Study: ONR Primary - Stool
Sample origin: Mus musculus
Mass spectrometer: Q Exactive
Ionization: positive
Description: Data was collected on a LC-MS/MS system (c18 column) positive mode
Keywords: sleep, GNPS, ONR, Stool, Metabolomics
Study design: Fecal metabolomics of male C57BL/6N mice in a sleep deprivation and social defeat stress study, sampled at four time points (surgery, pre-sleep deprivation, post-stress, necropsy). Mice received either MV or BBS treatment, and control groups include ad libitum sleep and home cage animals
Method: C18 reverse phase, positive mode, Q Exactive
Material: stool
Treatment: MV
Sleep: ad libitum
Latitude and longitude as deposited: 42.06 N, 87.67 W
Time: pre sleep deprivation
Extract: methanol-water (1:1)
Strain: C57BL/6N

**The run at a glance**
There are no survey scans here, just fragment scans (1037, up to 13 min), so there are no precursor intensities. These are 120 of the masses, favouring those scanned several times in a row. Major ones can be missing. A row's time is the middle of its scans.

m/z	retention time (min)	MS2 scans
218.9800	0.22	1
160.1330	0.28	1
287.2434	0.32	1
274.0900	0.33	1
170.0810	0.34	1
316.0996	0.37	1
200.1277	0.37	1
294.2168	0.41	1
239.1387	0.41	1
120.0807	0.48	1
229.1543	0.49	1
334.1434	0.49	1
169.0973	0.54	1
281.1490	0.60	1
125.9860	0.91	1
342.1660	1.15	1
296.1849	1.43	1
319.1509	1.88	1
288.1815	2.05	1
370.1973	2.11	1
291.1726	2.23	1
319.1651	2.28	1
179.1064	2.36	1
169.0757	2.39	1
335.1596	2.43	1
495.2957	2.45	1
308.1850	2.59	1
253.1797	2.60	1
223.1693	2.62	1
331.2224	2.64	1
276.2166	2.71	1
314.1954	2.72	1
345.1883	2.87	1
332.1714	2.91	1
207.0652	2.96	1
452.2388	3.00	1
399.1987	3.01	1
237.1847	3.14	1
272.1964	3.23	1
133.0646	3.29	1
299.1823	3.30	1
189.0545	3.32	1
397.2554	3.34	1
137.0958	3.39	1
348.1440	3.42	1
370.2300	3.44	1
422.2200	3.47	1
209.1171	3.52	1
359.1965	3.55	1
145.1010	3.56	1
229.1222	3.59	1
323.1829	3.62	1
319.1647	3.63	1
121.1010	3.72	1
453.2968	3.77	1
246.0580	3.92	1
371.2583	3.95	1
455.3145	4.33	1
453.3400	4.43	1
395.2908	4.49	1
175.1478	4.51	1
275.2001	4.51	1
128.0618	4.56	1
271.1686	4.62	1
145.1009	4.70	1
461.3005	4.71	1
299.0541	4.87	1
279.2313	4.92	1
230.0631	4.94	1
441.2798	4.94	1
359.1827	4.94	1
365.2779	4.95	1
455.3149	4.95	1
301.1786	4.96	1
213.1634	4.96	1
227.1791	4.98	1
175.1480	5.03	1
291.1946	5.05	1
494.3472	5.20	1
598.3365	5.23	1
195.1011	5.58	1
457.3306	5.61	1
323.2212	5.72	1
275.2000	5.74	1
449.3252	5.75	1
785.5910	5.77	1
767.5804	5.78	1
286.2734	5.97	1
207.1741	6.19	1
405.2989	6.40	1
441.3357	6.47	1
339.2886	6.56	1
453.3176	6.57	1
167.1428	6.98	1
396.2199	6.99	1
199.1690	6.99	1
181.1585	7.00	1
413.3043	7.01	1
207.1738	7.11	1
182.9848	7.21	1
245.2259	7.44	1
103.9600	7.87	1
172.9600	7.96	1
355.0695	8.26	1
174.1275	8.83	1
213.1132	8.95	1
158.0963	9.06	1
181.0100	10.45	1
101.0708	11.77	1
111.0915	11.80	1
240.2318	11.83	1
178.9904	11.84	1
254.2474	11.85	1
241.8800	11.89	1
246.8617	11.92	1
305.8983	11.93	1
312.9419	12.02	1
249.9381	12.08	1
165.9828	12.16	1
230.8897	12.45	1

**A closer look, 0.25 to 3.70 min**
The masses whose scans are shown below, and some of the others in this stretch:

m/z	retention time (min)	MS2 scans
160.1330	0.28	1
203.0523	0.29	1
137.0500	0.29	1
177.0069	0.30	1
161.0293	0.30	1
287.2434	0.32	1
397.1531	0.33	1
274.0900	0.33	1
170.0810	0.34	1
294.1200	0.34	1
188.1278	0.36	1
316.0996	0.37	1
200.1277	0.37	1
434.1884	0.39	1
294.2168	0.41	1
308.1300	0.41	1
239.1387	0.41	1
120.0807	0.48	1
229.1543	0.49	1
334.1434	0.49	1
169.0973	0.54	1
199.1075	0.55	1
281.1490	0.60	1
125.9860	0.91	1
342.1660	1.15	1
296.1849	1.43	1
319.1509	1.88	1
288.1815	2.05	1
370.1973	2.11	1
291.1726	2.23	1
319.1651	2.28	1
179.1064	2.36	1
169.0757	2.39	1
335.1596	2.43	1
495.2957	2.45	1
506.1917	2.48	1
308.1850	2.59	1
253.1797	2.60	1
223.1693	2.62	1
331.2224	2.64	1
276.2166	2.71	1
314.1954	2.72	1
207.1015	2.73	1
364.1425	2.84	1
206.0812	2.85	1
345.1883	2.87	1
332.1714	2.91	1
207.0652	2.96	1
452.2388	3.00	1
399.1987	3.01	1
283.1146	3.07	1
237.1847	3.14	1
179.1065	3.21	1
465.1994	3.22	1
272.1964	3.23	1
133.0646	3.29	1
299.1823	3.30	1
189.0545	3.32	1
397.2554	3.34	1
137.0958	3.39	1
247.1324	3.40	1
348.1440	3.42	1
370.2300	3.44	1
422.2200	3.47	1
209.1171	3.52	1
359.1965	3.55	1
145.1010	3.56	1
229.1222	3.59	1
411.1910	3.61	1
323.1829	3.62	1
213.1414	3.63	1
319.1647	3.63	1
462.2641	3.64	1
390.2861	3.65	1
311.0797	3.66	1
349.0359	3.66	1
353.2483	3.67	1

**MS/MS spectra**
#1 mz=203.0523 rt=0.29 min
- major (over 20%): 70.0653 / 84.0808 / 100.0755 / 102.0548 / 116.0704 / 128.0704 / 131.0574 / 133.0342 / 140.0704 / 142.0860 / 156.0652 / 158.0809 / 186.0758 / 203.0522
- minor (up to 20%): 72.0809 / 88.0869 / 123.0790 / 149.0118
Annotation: Not annotated.

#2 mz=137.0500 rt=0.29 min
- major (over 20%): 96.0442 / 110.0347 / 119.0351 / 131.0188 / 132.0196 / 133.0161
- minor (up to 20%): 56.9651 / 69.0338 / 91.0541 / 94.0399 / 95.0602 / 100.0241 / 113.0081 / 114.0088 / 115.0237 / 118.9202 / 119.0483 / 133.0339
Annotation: Unassigned.

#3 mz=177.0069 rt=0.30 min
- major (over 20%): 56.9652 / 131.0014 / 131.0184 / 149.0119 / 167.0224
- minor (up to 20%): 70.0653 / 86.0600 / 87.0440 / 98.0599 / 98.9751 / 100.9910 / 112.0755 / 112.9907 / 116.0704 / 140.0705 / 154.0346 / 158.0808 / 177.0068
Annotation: Likely calcium adduct ion: CaC4H9O5+. (p = 0.83)

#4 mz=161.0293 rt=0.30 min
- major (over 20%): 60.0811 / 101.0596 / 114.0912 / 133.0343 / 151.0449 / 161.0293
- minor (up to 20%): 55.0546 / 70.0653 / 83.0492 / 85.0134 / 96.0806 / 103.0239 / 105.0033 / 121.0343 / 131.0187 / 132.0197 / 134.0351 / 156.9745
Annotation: Likely magnesium adduct ion: MgC4H9O5+. A better scan would help confirm this. (p = 0.92)

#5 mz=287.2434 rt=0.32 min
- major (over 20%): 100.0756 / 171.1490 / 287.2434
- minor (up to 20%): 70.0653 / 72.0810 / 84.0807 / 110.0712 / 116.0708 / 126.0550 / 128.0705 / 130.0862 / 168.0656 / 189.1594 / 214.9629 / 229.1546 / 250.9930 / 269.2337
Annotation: [M+H]+ of C14H30N4O2, probably N1,N12-Diacetylspermine, CC(=O)NCCCNCCCCNCCCNC(C)=O. (p = 0.71). Likely class: Carboximidic acids and derivatives.
Possible structures for C14H30N4O2 [M+H]+ (probability): N1,N12-Diacetylspermine, CC(=O)NCCCNCCCCNCCCNC(C)=O, p=0.71; other, p=0.29

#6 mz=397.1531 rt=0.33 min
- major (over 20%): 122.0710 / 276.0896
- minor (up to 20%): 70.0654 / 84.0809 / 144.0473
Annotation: Fragments with one fitting formula: 122.0710 C6H8N3+, 84.0809 C5H10N+. Candidate ion formulas, none certain: C17H25N4O5S+ 0.42.

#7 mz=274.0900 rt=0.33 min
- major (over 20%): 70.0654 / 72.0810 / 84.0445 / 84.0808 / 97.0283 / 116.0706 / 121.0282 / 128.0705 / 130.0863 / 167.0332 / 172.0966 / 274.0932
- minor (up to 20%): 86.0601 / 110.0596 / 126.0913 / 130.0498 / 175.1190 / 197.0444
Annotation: Fragment formulas: 84.0808 C5H10N+, 72.0810 C4H10N+, 70.0654 C4H8N+. Tentatively N-acetylneuraminate, CC(=O)NC1C(O)CC(O)(C(=O)O)OC1C(O)C(O)CO or a related isomer (C11H19NO9, [M+H-2H2O]+). (p = 0.58).
Possible structures (probability): N-acetylneuraminate, CC(=O)NC1C(O)CC(O)(C(=O)O)OC1C(O)C(O)CO as [M+H-2H2O]+, p=0.45; 5-N-Acetyl-2-deoxy-2,3-didehydro-neuraminic acid, CC(=O)NC1C(O)C=C(C(=O)O)OC1C(O)C(O)CO as [M+H-H2O]+, p=0.21; N-acetyl-2,7-anhydro-alpha-neuraminic acid, CC(=O)NC1C(O)CC2(C(=O)O)OC(C(O)CO)C1O2 as [M+H-H2O]+, p=0.04; Aceneuramic acid, CC(=O)NC(C(O)CC(=O)C(=O)O)C(O)C(O)C(O)CO as [M+H-2H2O]+, p=0.04; CC(=O)NC1C2CC(O)(OC1C(O)C(O)CO)C(=O)O2 as [M+H-H2O]+, p=0.03; other, p=0.23

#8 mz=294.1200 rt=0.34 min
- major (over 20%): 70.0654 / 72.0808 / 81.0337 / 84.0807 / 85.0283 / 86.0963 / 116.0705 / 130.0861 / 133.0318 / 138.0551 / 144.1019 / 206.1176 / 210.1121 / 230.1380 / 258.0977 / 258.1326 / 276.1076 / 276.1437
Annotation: Fragments with one fitting formula: 130.0861 C6H12NO2+, 86.0963 C5H12N+, 84.0807 C5H10N+, 81.0337 C5H5O+, 72.0808 C4H10N+. Possible markers: 86.0963 (leucine or isoleucine immonium), 84.0807 (lysine or pipecolate immonium).

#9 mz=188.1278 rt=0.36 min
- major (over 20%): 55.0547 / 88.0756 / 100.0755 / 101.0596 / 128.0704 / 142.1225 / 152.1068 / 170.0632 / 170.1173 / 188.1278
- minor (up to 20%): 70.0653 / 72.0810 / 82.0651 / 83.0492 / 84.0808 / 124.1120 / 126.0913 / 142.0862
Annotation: Assigned ions: 170.1173 C9H16NO2+, 142.1225 C8H16NO+, 101.0596 C5H9O2+, 88.0756 C4H10NO+. C9H18NO3+; most likely C9H17NO3 as [M+H]+. No structure assigned. (p = 0.84)

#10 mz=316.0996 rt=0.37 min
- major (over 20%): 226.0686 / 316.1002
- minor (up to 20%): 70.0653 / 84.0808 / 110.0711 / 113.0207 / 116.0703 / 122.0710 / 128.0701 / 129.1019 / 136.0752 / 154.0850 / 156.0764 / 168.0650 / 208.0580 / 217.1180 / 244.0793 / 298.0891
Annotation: Mass differences fit H2O to 298.0891. Fragment formulas: 244.0793 C8H15NNaO6+, 226.0686 C8H13NNaO5+. Tentatively N-Acetylmuramic Acid, CC(=O)NC1C(O)OC(CO)C(O)C1OC(C)C(=O)O (C11H19NO8, [M+Na]+). (p = 0.64). Likely class: Organooxygen compounds.
Possible structures for C11H19NO8 [M+Na]+ (probability): N-Acetylmuramic Acid, CC(=O)NC1C(O)OC(CO)C(O)C1OC(C)C(=O)O, p=0.77; other, p=0.23

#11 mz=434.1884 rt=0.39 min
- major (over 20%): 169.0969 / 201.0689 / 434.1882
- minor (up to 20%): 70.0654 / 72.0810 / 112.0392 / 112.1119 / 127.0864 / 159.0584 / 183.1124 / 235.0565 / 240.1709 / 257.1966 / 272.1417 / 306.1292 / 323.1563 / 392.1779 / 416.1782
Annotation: Mass differences fit H2O to 416.1782, C2H2O to 392.1779. Peaks explained: 323.1563 C12H27N4O2S2+, 169.0969 C8H13N2O2+, 127.0864 C6H11N2O+, 72.0810 C4H10N+. C17H32N5O4S2+; most likely C17H31N5O4S2 as [M+H]+. No structure assigned. (p = 0.87) Likely class: Carboxylic acids and derivatives.

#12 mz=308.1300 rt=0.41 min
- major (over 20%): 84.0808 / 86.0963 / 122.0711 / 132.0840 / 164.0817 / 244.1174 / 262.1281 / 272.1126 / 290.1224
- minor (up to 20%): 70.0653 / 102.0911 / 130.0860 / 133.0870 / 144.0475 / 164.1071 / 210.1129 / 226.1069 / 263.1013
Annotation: Fragments with one fitting formula: 130.0860 C6H12NO2+, 102.0911 C5H12NO+, 86.0963 C5H12N+, 84.0808 C5H10N+, 70.0653 C4H8N+. Possible markers: 86.0963 (leucine or isoleucine immonium), 84.0808 (lysine or pipecolate immonium).

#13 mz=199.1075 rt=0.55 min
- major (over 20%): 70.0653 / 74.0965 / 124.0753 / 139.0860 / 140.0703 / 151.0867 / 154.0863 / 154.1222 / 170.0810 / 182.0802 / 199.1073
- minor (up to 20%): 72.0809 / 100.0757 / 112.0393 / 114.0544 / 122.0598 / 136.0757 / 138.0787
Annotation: C9H15N2O3+; most likely C9H14N2O3 as [M+H]+. No structure assigned. (p = 0.70)

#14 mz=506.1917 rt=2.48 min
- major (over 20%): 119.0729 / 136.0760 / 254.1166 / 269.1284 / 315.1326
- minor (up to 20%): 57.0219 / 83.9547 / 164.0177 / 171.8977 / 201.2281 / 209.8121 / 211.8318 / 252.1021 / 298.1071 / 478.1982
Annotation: C27H28N3O7+; most likely C27H27N3O7 as [M+H]+. No structure assigned. (p = 0.94) Likely class: Carboxylic acids and derivatives.

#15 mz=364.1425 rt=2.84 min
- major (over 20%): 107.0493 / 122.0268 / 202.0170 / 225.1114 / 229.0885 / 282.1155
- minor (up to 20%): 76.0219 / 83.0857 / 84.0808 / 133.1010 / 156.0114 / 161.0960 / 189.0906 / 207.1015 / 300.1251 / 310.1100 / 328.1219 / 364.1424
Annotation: C15H26NO7S+; most likely C15H25NO7S as [M+H]+. No structure assigned. (p = 0.95)

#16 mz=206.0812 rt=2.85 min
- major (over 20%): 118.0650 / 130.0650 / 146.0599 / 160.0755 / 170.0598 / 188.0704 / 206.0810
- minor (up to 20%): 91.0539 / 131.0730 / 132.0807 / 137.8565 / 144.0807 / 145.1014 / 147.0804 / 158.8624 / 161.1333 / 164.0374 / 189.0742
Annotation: Fragments: 188.0704 C11H10NO2+, 160.0755 C10H10NO+, 146.0599 C9H8NO+, 118.0650 C8H8N+. Indolelactic acid, C11H11NO3, [M+H]+, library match (level 2). SMILES C(O)(Cc1c[nH]c2ccccc12)C(=O)O

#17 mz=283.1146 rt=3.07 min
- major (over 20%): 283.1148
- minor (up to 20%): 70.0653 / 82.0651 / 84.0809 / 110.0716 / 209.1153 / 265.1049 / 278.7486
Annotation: Peaks explained: 265.1049 C10H13N6O3+, 110.0716 C5H8N3+, 84.0809 C5H10N+, 82.0651 C5H8N+, 70.0653 C4H8N+. C10H15N6O4+ fits the precursor's mass; [M+H]+ of C10H14N6O4. Structure not assigned.

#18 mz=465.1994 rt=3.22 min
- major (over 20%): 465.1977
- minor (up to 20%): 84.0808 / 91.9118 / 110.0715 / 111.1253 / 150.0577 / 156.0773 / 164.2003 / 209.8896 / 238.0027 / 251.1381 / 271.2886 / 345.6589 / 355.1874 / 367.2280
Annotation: Ion formula C24H30N2NaO6+; adduct and structure open. Another ion of the same compound would help confirm this. (p = 0.93)

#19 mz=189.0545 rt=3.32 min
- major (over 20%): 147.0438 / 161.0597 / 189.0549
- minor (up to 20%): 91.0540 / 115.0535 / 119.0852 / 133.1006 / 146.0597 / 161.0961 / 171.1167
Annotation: Assigned ions: 161.0597 C10H9O2+, 147.0438 C9H7O2+, 115.0535 C9H7+, 91.0540 C7H7+. Ion formula C11H9O3+; adduct and structure open. (p = 0.98)

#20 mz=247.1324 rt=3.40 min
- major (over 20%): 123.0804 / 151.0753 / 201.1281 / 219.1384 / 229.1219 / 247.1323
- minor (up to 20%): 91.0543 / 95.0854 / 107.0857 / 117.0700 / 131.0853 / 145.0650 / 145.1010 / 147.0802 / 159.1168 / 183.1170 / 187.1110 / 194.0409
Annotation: Ion formula C15H19O3+; adduct and structure open. (p = 1.00)

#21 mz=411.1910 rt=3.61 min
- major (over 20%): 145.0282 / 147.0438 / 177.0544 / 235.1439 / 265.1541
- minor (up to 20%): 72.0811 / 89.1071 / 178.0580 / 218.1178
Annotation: Fragment formulas: 235.1439 C13H19N2O2+, 177.0544 C10H9O3+, 147.0438 C9H7O2+. [M+H]+ of C23H26N2O5, probably COc1cc(C=CC(=O)NCCCCNC(=O)C=Cc2ccc(O)cc2)ccc1O. (p = 0.73). Likely class: Cinnamic acids and derivatives.
Possible structures for C23H26N2O5 [M+H]+ (probability): COc1cc(C=CC(=O)NCCCCNC(=O)C=Cc2ccc(O)cc2)ccc1O, p=0.73; Coumaroyl feruloylputrescine, COc1cc(C=CC(=O)N(CCCCN)C(=O)C=Cc2ccc(O)cc2)ccc1O, p=0.04; other, p=0.23

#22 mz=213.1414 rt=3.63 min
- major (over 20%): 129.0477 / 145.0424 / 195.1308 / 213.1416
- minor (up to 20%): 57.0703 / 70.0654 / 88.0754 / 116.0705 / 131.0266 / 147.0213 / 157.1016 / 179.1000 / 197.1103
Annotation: Mass differences fit H2O to 195.1308. Fragments with one fitting formula: 70.0654 C4H8N+. Possible markers: 70.0654 (proline immonium).

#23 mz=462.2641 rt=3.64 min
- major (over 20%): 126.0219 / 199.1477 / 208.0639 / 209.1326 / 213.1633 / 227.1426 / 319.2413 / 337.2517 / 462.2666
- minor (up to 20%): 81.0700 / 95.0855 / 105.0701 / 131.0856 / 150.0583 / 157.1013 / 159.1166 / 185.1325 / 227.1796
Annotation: Assigned product ions: 337.2517 C24H33O+, 319.2413 C24H31+, 209.1326 C16H17+, 126.0219 C2H8NO3S+. Best ion formula, uncertain: C26H40NO4S+. (p = 0.64)

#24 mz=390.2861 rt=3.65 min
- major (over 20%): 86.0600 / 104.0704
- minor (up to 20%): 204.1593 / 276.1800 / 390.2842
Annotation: Fragments with one fitting formula: 104.0704 C4H10NO2+, 86.0600 C4H8NO+.

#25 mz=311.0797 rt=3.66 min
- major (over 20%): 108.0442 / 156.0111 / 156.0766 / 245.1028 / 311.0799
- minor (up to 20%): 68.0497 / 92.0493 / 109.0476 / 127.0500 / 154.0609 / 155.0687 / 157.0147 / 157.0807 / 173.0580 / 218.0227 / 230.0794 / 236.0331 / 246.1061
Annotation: [M+H]+ of C12H14N4O4S, probably Sulfadimethoxine, COc1cc(NS(=O)(=O)c2ccc(N)cc2)nc(OC)n1. (p = 0.79). Likely class: Benzene and substituted derivatives.
Possible structures for C12H14N4O4S [M+H]+ (probability): Sulfadimethoxine, COc1cc(NS(=O)(=O)c2ccc(N)cc2)nc(OC)n1, p=0.79; sulphamoprine, COc1cc(OC)nc(NS(=O)(=O)c2ccc(N)cc2)n1, p=0.09; Sulfadoxine, COc1ncnc(NS(=O)(=O)c2ccc(N)cc2)c1OC, p=0.05; other, p=0.07

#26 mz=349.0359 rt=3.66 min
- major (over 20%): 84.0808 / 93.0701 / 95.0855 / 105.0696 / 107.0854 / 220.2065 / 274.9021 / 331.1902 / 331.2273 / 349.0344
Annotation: Elutes with scan 25, and together they fit one molecule, C12H14N4O4S, as [M+H]+ there and [M+K]+ here. That would make the ion C12H14KN4O4S+.

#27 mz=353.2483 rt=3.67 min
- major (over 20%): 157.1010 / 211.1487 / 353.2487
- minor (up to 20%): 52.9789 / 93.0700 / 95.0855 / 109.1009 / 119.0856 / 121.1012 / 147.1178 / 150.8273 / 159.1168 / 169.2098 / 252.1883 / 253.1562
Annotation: Best ion formula, uncertain: C24H33O2+. A better scan would help confirm this. (p = 0.81)

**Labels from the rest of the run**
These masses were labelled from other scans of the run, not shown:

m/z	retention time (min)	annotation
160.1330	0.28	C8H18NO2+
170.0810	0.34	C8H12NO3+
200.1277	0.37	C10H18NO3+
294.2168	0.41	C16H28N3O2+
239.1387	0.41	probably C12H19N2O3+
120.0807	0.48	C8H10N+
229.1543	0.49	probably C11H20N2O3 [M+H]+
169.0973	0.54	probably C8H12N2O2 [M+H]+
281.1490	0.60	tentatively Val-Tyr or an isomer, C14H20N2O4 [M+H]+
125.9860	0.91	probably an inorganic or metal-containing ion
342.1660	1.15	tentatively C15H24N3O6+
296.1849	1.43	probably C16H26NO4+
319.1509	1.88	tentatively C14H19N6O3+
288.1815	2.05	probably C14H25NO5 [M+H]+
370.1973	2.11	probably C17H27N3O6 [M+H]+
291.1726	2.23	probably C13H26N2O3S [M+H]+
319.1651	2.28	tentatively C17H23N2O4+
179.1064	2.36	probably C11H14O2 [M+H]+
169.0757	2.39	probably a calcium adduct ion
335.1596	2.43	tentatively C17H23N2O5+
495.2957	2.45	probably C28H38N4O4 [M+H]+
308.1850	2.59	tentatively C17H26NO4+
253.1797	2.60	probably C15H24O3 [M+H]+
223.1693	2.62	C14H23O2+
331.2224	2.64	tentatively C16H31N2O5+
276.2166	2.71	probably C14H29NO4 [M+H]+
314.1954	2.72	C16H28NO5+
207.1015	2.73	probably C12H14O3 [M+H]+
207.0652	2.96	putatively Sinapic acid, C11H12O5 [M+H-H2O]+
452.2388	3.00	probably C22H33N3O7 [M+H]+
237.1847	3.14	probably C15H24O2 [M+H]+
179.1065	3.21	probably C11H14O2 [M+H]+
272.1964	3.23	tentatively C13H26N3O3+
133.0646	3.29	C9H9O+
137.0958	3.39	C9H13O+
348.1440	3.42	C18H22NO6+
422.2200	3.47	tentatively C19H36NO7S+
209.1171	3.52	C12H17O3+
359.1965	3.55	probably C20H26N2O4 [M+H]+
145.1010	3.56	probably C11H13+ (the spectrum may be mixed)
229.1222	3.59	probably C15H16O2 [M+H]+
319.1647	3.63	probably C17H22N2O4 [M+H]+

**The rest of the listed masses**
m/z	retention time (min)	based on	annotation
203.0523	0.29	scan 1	unknown
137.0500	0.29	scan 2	unknown
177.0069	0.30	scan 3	probably a calcium adduct ion
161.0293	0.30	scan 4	probably a magnesium adduct ion
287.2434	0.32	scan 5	likely N1,N12-Diacetylspermine, C14H30N4O2 [M+H]+
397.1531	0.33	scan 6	unknown
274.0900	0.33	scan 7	tentatively N-acetylneuraminate or an isomer, C11H19NO9 [M+H-2H2O]+
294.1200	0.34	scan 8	unknown
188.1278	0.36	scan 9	probably C9H17NO3 [M+H]+
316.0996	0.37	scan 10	tentatively N-Acetylmuramic Acid, C11H19NO8 [M+Na]+
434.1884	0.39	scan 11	probably C17H31N5O4S2 [M+H]+
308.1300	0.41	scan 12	unknown
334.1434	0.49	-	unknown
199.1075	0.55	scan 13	probably C9H14N2O3 [M+H]+
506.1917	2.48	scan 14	probably C27H27N3O7 [M+H]+
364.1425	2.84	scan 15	probably C15H25NO7S [M+H]+
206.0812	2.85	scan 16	putatively Indolelactic acid, C11H11NO3 [M+H]+
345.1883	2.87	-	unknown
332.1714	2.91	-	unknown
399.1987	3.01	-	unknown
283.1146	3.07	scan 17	probably C10H14N6O4 [M+H]+
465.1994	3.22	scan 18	probably C24H30N2NaO6+
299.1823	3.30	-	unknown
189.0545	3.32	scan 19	C11H9O3+
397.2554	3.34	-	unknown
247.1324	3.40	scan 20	C15H19O3+
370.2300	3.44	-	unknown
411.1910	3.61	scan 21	likely COc1cc(C=CC(=O)NCCCCNC(=O)C=Cc2ccc(O)cc2)ccc1O, C23H26N2O5 [M+H]+
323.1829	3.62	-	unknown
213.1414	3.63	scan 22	unknown
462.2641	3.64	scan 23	tentatively C26H40NO4S+
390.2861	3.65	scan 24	unknown
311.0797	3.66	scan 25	likely Sulfadimethoxine, C12H14N4O4S [M+H]+, often an added standard
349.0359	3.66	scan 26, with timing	probably [M+K]+ of the molecule that gives 311.0797 (likely Sulfadimethoxine), often an added standard
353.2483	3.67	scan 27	tentatively C24H33O2+

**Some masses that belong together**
- At 3.66 min, 2 masses probably come from one molecule, likely Sulfadimethoxine (C12H14N4O4S), often an added standard: 311.0797 [M+H]+ and 349.0359 [M+K]+.